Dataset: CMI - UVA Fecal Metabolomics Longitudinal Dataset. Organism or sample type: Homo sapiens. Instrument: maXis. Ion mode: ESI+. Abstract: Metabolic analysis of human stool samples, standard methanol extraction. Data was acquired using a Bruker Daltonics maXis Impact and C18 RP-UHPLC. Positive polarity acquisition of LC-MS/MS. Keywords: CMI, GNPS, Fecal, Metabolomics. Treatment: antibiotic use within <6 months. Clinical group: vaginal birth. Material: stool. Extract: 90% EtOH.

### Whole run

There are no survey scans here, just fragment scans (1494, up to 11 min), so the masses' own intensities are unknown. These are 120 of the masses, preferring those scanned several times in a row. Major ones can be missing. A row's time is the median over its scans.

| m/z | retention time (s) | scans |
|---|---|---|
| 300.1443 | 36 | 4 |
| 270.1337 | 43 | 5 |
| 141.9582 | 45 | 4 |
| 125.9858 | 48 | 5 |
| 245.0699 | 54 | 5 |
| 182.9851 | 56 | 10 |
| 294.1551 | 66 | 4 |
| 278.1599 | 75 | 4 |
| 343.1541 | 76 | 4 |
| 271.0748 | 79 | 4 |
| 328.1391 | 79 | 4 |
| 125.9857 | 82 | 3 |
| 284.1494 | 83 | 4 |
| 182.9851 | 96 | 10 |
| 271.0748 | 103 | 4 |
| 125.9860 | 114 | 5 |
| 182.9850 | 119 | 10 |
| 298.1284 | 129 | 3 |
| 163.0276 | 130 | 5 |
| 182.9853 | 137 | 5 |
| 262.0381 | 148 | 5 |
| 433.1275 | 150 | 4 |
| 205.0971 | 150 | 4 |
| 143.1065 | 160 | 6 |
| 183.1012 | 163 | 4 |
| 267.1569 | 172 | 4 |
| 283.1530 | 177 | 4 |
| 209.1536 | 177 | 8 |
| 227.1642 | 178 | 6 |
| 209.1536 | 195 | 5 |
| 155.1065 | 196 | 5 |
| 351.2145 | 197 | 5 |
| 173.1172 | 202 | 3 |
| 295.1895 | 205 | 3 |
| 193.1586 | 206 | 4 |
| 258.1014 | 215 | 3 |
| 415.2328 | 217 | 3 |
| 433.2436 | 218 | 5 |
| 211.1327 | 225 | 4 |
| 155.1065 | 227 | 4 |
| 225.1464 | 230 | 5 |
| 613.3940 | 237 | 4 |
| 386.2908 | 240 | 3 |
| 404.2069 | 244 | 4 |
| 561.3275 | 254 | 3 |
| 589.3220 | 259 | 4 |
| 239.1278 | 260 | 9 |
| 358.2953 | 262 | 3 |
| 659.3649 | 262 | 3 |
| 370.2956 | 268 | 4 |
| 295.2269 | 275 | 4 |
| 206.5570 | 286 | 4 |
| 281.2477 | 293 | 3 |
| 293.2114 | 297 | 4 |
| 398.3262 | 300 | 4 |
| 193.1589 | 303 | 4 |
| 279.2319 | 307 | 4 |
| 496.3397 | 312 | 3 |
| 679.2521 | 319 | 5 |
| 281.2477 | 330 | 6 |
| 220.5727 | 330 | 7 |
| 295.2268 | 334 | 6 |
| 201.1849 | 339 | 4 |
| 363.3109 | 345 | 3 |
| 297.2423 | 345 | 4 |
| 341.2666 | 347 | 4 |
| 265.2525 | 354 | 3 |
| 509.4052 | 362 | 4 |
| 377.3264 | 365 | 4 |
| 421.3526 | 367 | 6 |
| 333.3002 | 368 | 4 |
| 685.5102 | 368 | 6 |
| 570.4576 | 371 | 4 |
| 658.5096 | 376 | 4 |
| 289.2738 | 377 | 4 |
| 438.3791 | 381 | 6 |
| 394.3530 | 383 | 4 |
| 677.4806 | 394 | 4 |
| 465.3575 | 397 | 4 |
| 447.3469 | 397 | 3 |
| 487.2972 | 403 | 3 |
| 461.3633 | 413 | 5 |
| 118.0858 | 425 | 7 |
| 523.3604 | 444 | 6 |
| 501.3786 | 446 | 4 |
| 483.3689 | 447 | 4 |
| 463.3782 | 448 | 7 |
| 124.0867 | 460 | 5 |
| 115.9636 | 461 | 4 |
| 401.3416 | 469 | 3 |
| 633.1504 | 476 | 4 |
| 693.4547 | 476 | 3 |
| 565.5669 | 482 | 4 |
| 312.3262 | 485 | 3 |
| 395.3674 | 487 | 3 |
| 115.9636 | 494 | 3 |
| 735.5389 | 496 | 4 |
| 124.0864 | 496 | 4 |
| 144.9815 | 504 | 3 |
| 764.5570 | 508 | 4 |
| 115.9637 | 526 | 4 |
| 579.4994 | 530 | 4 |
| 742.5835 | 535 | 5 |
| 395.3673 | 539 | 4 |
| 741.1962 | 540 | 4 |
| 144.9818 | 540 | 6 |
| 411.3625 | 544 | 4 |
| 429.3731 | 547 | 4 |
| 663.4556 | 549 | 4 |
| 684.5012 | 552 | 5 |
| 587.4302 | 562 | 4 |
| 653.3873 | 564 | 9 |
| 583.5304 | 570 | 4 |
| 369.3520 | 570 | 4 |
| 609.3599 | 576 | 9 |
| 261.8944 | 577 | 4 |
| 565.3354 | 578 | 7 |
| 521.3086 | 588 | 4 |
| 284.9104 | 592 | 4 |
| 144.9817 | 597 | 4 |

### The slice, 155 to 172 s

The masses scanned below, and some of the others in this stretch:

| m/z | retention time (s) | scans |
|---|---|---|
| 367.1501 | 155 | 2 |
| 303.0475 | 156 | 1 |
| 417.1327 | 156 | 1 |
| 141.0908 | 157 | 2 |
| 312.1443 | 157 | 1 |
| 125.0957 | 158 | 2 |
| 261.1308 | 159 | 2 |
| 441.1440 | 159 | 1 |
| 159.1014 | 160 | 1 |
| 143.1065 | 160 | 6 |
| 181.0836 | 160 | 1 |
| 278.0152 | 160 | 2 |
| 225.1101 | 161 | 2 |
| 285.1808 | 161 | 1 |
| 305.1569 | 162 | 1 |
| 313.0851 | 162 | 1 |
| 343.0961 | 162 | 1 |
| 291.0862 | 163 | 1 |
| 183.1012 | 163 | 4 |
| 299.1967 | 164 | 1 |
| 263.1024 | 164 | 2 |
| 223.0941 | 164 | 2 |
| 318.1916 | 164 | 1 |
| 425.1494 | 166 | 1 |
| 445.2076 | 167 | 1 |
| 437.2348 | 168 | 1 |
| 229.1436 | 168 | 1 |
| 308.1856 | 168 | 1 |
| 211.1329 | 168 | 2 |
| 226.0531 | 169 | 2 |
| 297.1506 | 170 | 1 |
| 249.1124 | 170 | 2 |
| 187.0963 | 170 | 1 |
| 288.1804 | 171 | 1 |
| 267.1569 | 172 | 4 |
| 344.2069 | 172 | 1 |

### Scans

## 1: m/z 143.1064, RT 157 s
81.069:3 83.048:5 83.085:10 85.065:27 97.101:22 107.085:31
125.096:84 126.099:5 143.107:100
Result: Ion formula C8H15O2+; adduct and structure open. Confidence 1.00.
Fragment ions:
143.107 = precursor
125.096 = C8H13O+ (loss of H2O)
107.085 = C8H11+ (loss of 2 H2O)
97.101 = C7H13+ (loss of CH2O2)
85.065 = C5H9O+ (loss of C3H6O)
83.085 = C6H11+ (loss of C2H4O2)
83.048 = C5H7O+ (loss of C3H8O)

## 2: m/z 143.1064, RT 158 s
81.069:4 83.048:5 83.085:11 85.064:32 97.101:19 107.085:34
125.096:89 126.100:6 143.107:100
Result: Ion formula C8H15O2+; adduct and structure open. Confidence 1.00.
Fragment ions:
143.107 = precursor
125.096 = C8H13O+ (loss of H2O)
107.085 = C8H11+ (loss of 2 H2O)
97.101 = C7H13+ (loss of CH2O2)
85.064 = C5H9O+ (loss of C3H6O)
83.085 = C6H11+ (loss of C2H4O2)
83.048 = C5H7O+ (loss of C3H8O)
81.069 = C6H9+ (loss of C2H6O2)

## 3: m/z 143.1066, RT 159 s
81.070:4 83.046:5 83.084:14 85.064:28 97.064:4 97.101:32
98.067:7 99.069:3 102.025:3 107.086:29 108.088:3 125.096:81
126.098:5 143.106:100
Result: C8H15O2+; most likely C8H14O2 as [M+H]+. No structure assigned. Confidence 0.78.
Fragment ions:
143.106 = precursor
125.096 = C8H13O+ (loss of H2O)
107.086 = C8H11+ (loss of 2 H2O)
97.101 = C7H13+ (loss of CH2O2)
97.064 = C6H9O+ (loss of C2H6O)
85.064 = C5H9O+ (loss of C3H6O)
81.070 = C6H9+ (loss of C2H6O2)

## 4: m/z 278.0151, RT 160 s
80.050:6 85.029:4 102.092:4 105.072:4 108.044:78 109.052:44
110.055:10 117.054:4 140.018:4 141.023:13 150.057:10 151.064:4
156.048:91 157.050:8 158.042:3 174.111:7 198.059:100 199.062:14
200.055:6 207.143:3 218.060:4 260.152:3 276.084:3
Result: Precursor loses SO3 to 198.059.

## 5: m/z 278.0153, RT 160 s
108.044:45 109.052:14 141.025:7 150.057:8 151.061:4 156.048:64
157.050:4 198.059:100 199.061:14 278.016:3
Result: Tentatively 3-(methylthio)acetaminophen sulfate, CSc1cc(NC(C)=O)ccc1OS(=O)(=O)O (C9H11NO5S2, [M+H]+). Confidence 0.56.
Fragment ions:
278.016 = precursor
198.059 = C9H12NO2S+ (loss of SO3)
156.048 = C7H10NOS+ (loss of C2H2O4S)
109.052 = C6H7NO+•
108.044 = C6H6NO+ (loss of C3H6O4S2)
Ranked candidates for C9H11NO5S2 [M+H]+:
3-(methylthio)acetaminophen sulfate, CSc1cc(NC(C)=O)ccc1OS(=O)(=O)O (0.56)
not listed (0.44)

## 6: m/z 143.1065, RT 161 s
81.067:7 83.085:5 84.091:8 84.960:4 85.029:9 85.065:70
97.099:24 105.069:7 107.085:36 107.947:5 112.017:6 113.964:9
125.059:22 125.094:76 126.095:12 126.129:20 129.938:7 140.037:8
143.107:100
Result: Ion formula C8H15O2+; adduct and structure open. A better scan would help confirm this.

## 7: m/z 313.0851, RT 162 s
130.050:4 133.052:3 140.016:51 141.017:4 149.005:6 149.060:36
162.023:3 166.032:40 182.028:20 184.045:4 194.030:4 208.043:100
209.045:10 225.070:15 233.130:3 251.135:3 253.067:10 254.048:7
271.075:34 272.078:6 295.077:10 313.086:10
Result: Likely Acetaminophen mercapturate, CC(=O)Nc1ccc(O)c(SCC(NC(C)=O)C(=O)O)c1 (C13H16N2O5S, [M+H]+). Confidence 0.73.
Fragment ions:
313.086 = precursor
271.075 = C11H15N2O4S+ (loss of C2H2O)
254.048 = C11H12NO4S+ (loss of C2H5NO)
208.043 = C10H10NO2S+ (loss of C3H7NO3)
166.032 = C8H8NOS+ (loss of C5H9NO4)
149.060 = C9H9O2+ (loss of C4H8N2O3S)
149.005 = C8H5OS+ (loss of C5H12N2O4)
140.016 = C6H6NOS+ (loss of C7H11NO4)
130.050 = C5H8NO3+ (*CC(NC(C)=O)C(=O)O)
Ranked candidates for C13H16N2O5S [M+H]+:
Acetaminophen mercapturate, CC(=O)Nc1ccc(O)c(SCC(NC(C)=O)C(=O)O)c1 (0.73)
not listed (0.27)

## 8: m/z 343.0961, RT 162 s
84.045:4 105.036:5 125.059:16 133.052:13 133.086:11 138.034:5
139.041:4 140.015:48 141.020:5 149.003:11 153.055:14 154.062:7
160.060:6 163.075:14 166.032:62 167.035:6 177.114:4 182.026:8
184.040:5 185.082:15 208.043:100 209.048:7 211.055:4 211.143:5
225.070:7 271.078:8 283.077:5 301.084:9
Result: Tentative composition C14H19N2O6S+. Confidence 0.59.
Fragment ions:
211.143 = C11H19N2O2+ (loss of C3O4S)
208.043 = C10H10NO2S+ (loss of C4H9NO4)
182.026 = C8H8NO2S+ (loss of C6H11NO4)
166.032 = C8H8NOS+ (loss of C6H11NO5)
163.075 = C10H11O2+ (loss of C4H8N2O4S)
160.060 = C6H10NO4+ (loss of C8H9NO2S)
153.055 = C8H9O3+ (loss of C6H10N2O3S)
140.015 = C6H6NOS+
133.086 = C6H13O3+
133.052 = C8H7NO+•
125.059 = C7H9O2+
105.036 = C4H9OS+
Ranked candidates for C14H18N2O6S [M+H]+:
CC(=O)Nc1ccc(O)c(SCC(NC(=O)C(C)O)C(=O)O)c1 (in silico) (0.13)
not listed (0.87)

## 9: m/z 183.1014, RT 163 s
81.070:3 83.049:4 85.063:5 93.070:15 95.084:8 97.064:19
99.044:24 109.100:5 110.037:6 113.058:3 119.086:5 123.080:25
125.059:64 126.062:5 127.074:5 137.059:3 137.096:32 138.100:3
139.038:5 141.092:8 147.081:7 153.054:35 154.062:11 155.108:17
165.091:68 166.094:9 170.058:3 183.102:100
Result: C10H15O3+; most likely C10H14O3 as [M+H]+. No structure assigned. Confidence 0.87.
Fragment ions:
183.102 = precursor
165.091 = C10H13O2+ (loss of H2O)
154.062 = C8H10O3+•
153.054 = C8H9O3+ (loss of C2H6)
147.081 = C10H11O+ (loss of 2 H2O)
141.092 = C8H13O2+ (loss of C2H2O)
139.038 = C7H7O3+ (loss of C3H8)
137.096 = C9H13O+ (loss of CH2O2)
137.059 = C8H9O2+ (loss of C2H6O)
127.074 = C7H11O2+ (loss of C3H4O)
125.059 = C7H9O2+ (loss of C3H6O)
123.080 = C8H11O+ (loss of C2H4O2)
119.086 = C9H11+ (loss of CH2O2 + H2O)
109.100 = C8H13+ (loss of C2H2O3)
99.044 = C5H7O2+ (loss of C5H8O)
97.064 = C6H9O+ (loss of C4H6O2)
93.070 = C7H9+ (loss of C3H6O3)
83.049 = C5H7O+ (loss of C5H8O2)
81.070 = C6H9+ (loss of C4H6O3)

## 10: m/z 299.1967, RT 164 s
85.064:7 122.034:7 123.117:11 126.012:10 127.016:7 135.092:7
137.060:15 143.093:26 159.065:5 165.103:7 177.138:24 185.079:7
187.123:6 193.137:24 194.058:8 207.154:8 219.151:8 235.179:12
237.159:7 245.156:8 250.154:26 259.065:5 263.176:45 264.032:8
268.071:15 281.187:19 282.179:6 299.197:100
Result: Precursor loses H2O to 281.187, 2 H2O to 263.176. By mass alone: 159.065 C7H11O4+, 137.060 C8H9O2+, 135.092 C8H11N2+, 85.064 C5H9O+.

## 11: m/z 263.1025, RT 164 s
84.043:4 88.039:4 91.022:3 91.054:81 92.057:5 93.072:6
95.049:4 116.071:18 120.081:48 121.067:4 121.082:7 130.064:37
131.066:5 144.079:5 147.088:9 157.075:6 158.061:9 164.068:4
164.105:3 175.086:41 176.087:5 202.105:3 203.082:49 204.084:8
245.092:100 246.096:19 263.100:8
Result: [M+H]+ of C13H14N2O4; a weak lead is O=C(O)CC1NC(=O)C(Cc2ccccc2)NC1=O or something close to it. Confidence 0.64. Class: Carboxylic acids and derivatives.
Fragment ions:
263.100 = precursor
245.092 = C13H13N2O3+ (loss of H2O)
203.082 = C11H11N2O2+ (loss of C2H4O2)
175.086 = C10H11N2O+ (loss of C3H4O3)
157.075 = C10H9N2+ (loss of C3H6O4)
120.081 = C8H10N+ (loss of C5H5NO4)
116.071 = C5H10NO2+ (loss of C8H5NO2)
91.054 = C7H7+ (loss of C6H8N2O4)
88.039 = C3H6NO2+ (loss of C10H9NO2)

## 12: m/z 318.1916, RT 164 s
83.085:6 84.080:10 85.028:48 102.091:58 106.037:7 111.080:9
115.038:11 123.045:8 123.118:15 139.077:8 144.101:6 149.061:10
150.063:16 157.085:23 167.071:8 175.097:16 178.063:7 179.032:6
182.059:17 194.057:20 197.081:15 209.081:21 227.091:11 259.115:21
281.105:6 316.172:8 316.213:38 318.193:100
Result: Fragments are those of a acylcarnitine. Mass fits CAR 8:1;O2, C15H27NO6, as [M+H]+. The places of the oxygens and of any double bond are not determined.
Fragment ions:
318.193 = precursor
175.097 = C8H15O4+ (loss of C7H13NO2)
157.085 = C8H13O3+ (loss of C7H15NO3)
144.101 = C7H14NO2+ (loss of C8H14O4)
111.080 = C7H11O+
102.091 = C5H12NO+
85.028 = C4H5O2+
84.080 = C5H10N+
83.085 = C6H11+

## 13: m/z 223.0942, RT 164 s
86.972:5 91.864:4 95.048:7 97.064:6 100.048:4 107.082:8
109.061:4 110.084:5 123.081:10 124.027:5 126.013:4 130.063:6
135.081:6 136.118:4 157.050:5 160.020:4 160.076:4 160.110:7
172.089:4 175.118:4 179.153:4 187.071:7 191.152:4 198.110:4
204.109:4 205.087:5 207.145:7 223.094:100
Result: Tentative composition C10H16NaO4+. A better scan would help confirm this.

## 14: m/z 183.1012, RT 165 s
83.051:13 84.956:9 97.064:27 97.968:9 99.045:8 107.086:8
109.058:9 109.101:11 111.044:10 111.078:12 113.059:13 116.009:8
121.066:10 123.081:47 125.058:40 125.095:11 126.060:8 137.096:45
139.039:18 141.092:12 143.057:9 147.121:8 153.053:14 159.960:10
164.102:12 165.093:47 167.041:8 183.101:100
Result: Tentative composition C10H15O3+.

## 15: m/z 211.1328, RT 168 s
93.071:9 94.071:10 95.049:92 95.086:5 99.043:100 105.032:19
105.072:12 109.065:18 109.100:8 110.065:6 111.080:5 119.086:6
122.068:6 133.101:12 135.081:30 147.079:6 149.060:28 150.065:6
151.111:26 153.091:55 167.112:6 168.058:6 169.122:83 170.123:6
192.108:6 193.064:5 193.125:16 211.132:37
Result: Ion formula C12H19O3+; adduct and structure open. Confidence 1.00.
Fragment ions:
211.132 = precursor
169.122 = C10H17O2+ (loss of C2H2O)
153.091 = C9H13O2+ (loss of C3H6O)
151.111 = C10H15O+ (loss of C2H4O2)
149.060 = C9H9O2+
133.101 = C10H13+ (loss of C2H6O3)
119.086 = C9H11+ (loss of C3H8O3)
111.080 = C7H11O+ (loss of C5H8O2)
109.100 = C8H13+ (loss of C4H6O3)
109.065 = C7H9O+ (loss of C5H10O2)
105.032 = C7H5O+
99.043 = C5H7O2+ (loss of C7H12O)
95.086 = C7H11+ (loss of C5H8O3)
95.049 = C6H7O+ (loss of C6H12O2)
93.071 = C7H9+ (loss of C5H10O3)

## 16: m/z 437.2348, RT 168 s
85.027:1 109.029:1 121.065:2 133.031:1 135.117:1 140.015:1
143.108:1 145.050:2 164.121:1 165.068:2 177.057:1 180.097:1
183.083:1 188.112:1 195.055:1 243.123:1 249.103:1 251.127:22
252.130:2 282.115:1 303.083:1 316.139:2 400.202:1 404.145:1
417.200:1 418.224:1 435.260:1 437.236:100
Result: Tentative composition C18H38NaO10+. Another ion of the same compound would help confirm this.

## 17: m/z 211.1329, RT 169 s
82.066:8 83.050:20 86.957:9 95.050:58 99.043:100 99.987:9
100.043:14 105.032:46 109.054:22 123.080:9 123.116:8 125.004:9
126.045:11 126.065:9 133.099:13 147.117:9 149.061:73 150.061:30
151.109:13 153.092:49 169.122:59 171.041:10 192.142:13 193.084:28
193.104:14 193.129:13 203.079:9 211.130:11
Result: Ion formula C12H19O3+; adduct and structure open.

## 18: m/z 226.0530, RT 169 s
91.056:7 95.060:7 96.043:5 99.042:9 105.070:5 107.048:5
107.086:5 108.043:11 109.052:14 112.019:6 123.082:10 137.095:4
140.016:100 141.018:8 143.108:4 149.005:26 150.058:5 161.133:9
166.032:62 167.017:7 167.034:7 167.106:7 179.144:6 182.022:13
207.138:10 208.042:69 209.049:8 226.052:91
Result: Tentative composition C10H12NO3S+. The call may need more than this one scan. Confidence 0.84.
Fragment ions:
226.052 = precursor
208.042 = C10H10NO2S+ (loss of H2O)
166.032 = C8H8NOS+ (loss of C2H4O2)
149.005 = C8H5OS+ (loss of C2H7NO2)
140.016 = C6H6NOS+ (loss of C4H6O2)
109.052 = C6H7NO+•
107.086 = C8H11+ (loss of C2HNO3S)
105.070 = C8H9+ (loss of C2H3NO3S)

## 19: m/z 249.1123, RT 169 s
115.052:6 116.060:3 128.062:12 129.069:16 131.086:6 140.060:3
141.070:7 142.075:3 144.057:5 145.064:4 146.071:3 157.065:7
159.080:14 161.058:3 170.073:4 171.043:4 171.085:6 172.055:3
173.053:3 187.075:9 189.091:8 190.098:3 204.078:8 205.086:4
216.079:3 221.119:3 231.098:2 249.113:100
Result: Ion formula C14H17O4+; adduct and structure open. Confidence 1.00.
Fragment ions:
249.113 = precursor
216.079 = C13H12O3+•
205.086 = C12H13O3+ (loss of C2H4O)
204.078 = C12H12O3+•
190.098 = C12H14O2+•
189.091 = C12H13O2+ (loss of C2H4O2)
187.075 = C12H11O2+ (loss of C2H6O2)
171.043 = C11H7O2+
170.073 = C12H10O+•
159.080 = C11H11O+ (loss of C3H6O3)
157.065 = C11H9O+ (loss of C3H8O3)
145.064 = C10H9O+ (loss of C4H8O3)
144.057 = C10H8O+•
141.070 = C11H9+ (loss of C3H8O4)
131.086 = C10H11+ (loss of C4H6O4)
129.069 = C10H9+ (loss of C4H8O4)
128.062 = C10H8+•

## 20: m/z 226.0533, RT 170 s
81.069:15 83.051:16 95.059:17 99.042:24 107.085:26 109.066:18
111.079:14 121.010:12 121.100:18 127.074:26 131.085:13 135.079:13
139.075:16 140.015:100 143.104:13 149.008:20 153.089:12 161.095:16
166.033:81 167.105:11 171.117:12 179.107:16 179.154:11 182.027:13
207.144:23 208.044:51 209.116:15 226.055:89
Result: Precursor loses C2H4O2 to 166.033. By mass alone: 131.085 C10H11+, 107.085 C8H11+.

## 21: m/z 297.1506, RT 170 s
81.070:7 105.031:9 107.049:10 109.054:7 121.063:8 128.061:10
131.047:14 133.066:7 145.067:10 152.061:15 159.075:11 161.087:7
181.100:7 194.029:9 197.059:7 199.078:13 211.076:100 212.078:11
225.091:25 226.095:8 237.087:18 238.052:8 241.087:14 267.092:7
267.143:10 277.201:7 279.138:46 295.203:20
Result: Precursor loses C4H8 to 241.087. By mass alone: 107.049 C7H7O+, 81.070 C6H9+.

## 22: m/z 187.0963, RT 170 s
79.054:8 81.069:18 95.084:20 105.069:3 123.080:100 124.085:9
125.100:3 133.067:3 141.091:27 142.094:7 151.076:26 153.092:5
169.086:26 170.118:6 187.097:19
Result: C9H15O4+; most likely C9H14O4 as [M+H]+. No structure assigned. Confidence 0.92.
Fragment ions:
187.097 = precursor
169.086 = C9H13O3+ (loss of H2O)
151.076 = C9H11O2+ (loss of 2 H2O)
141.091 = C8H13O2+ (loss of CH2O2)
123.080 = C8H11O+ (loss of CH2O2 + H2O)
95.084 = C7H11+ (loss of C2H4O4)
81.069 = C6H9+ (loss of C3H6O4)
79.054 = C6H7+ (loss of C3H8O4)

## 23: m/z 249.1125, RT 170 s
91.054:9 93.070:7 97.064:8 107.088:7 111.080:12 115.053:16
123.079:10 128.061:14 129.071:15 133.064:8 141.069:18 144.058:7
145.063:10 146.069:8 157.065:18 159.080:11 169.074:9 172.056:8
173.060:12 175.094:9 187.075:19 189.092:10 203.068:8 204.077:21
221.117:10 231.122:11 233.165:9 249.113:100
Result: Tentative composition C14H17O4+.

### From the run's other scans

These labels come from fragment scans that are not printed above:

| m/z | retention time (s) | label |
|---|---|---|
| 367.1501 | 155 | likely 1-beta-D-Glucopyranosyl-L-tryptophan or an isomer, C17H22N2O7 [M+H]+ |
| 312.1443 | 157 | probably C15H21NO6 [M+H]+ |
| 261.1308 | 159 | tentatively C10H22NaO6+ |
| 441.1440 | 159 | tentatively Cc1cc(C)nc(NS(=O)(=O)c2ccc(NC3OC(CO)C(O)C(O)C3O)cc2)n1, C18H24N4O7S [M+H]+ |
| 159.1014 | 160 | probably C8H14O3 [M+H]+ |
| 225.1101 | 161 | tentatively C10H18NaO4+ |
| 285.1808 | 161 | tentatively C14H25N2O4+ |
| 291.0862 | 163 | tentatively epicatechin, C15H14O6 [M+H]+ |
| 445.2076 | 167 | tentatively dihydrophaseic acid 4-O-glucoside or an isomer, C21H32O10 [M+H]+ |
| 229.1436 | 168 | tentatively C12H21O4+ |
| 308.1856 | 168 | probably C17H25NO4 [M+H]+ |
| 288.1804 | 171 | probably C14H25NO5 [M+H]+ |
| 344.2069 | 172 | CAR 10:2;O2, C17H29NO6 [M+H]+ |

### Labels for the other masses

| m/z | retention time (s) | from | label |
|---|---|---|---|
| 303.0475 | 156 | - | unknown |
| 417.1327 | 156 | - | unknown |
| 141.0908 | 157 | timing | probably [M+H-H2O]+ of the molecule that gives 159.1014 (C8H14O3) |
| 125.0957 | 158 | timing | probably [M+H-H2O]+ of the molecule that gives 143.1065 (C8H14O2) |
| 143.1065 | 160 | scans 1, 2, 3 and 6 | probably C8H14O2 [M+H]+ |
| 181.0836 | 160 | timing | probably [M+Na]+ of the molecule that gives 159.1014 (C8H14O3) |
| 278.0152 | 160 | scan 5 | tentatively 3-(methylthio)acetaminophen sulfate, C9H11NO5S2 [M+H]+ |
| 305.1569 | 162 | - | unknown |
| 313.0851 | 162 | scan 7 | likely Acetaminophen mercapturate, C13H16N2O5S [M+H]+ |
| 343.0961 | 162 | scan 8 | tentatively C14H19N2O6S+ |
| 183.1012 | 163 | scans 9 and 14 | probably C10H14O3 [M+H]+ |
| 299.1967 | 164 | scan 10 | unknown |
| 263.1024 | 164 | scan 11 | tentatively O=C(O)CC1NC(=O)C(Cc2ccccc2)NC1=O or an isomer, C13H14N2O4 [M+H]+ |
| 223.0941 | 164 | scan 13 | tentatively C10H16NaO4+ |
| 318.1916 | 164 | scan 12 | CAR 8:1;O2, C15H27NO6 [M+H]+ |
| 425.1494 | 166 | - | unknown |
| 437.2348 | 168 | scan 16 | tentatively C18H38NaO10+ |
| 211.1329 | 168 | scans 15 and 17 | C12H19O3+ |
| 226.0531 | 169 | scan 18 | tentatively C10H12NO3S+ |
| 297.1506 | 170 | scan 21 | unknown |
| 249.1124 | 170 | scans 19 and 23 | C14H17O4+ |
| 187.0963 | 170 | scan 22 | probably C9H14O4 [M+H]+ |
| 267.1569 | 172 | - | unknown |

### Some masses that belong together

- At 160 s, 3 masses probably come from one molecule, C8H14O3: 159.1014 [M+H]+, 181.0836 [M+Na]+ and 141.0908 [M+H-H2O]+.
- At 160 s, 2 masses probably come from one molecule, C8H14O2: 143.1065 [M+H]+ and 125.0957 [M+H-H2O]+.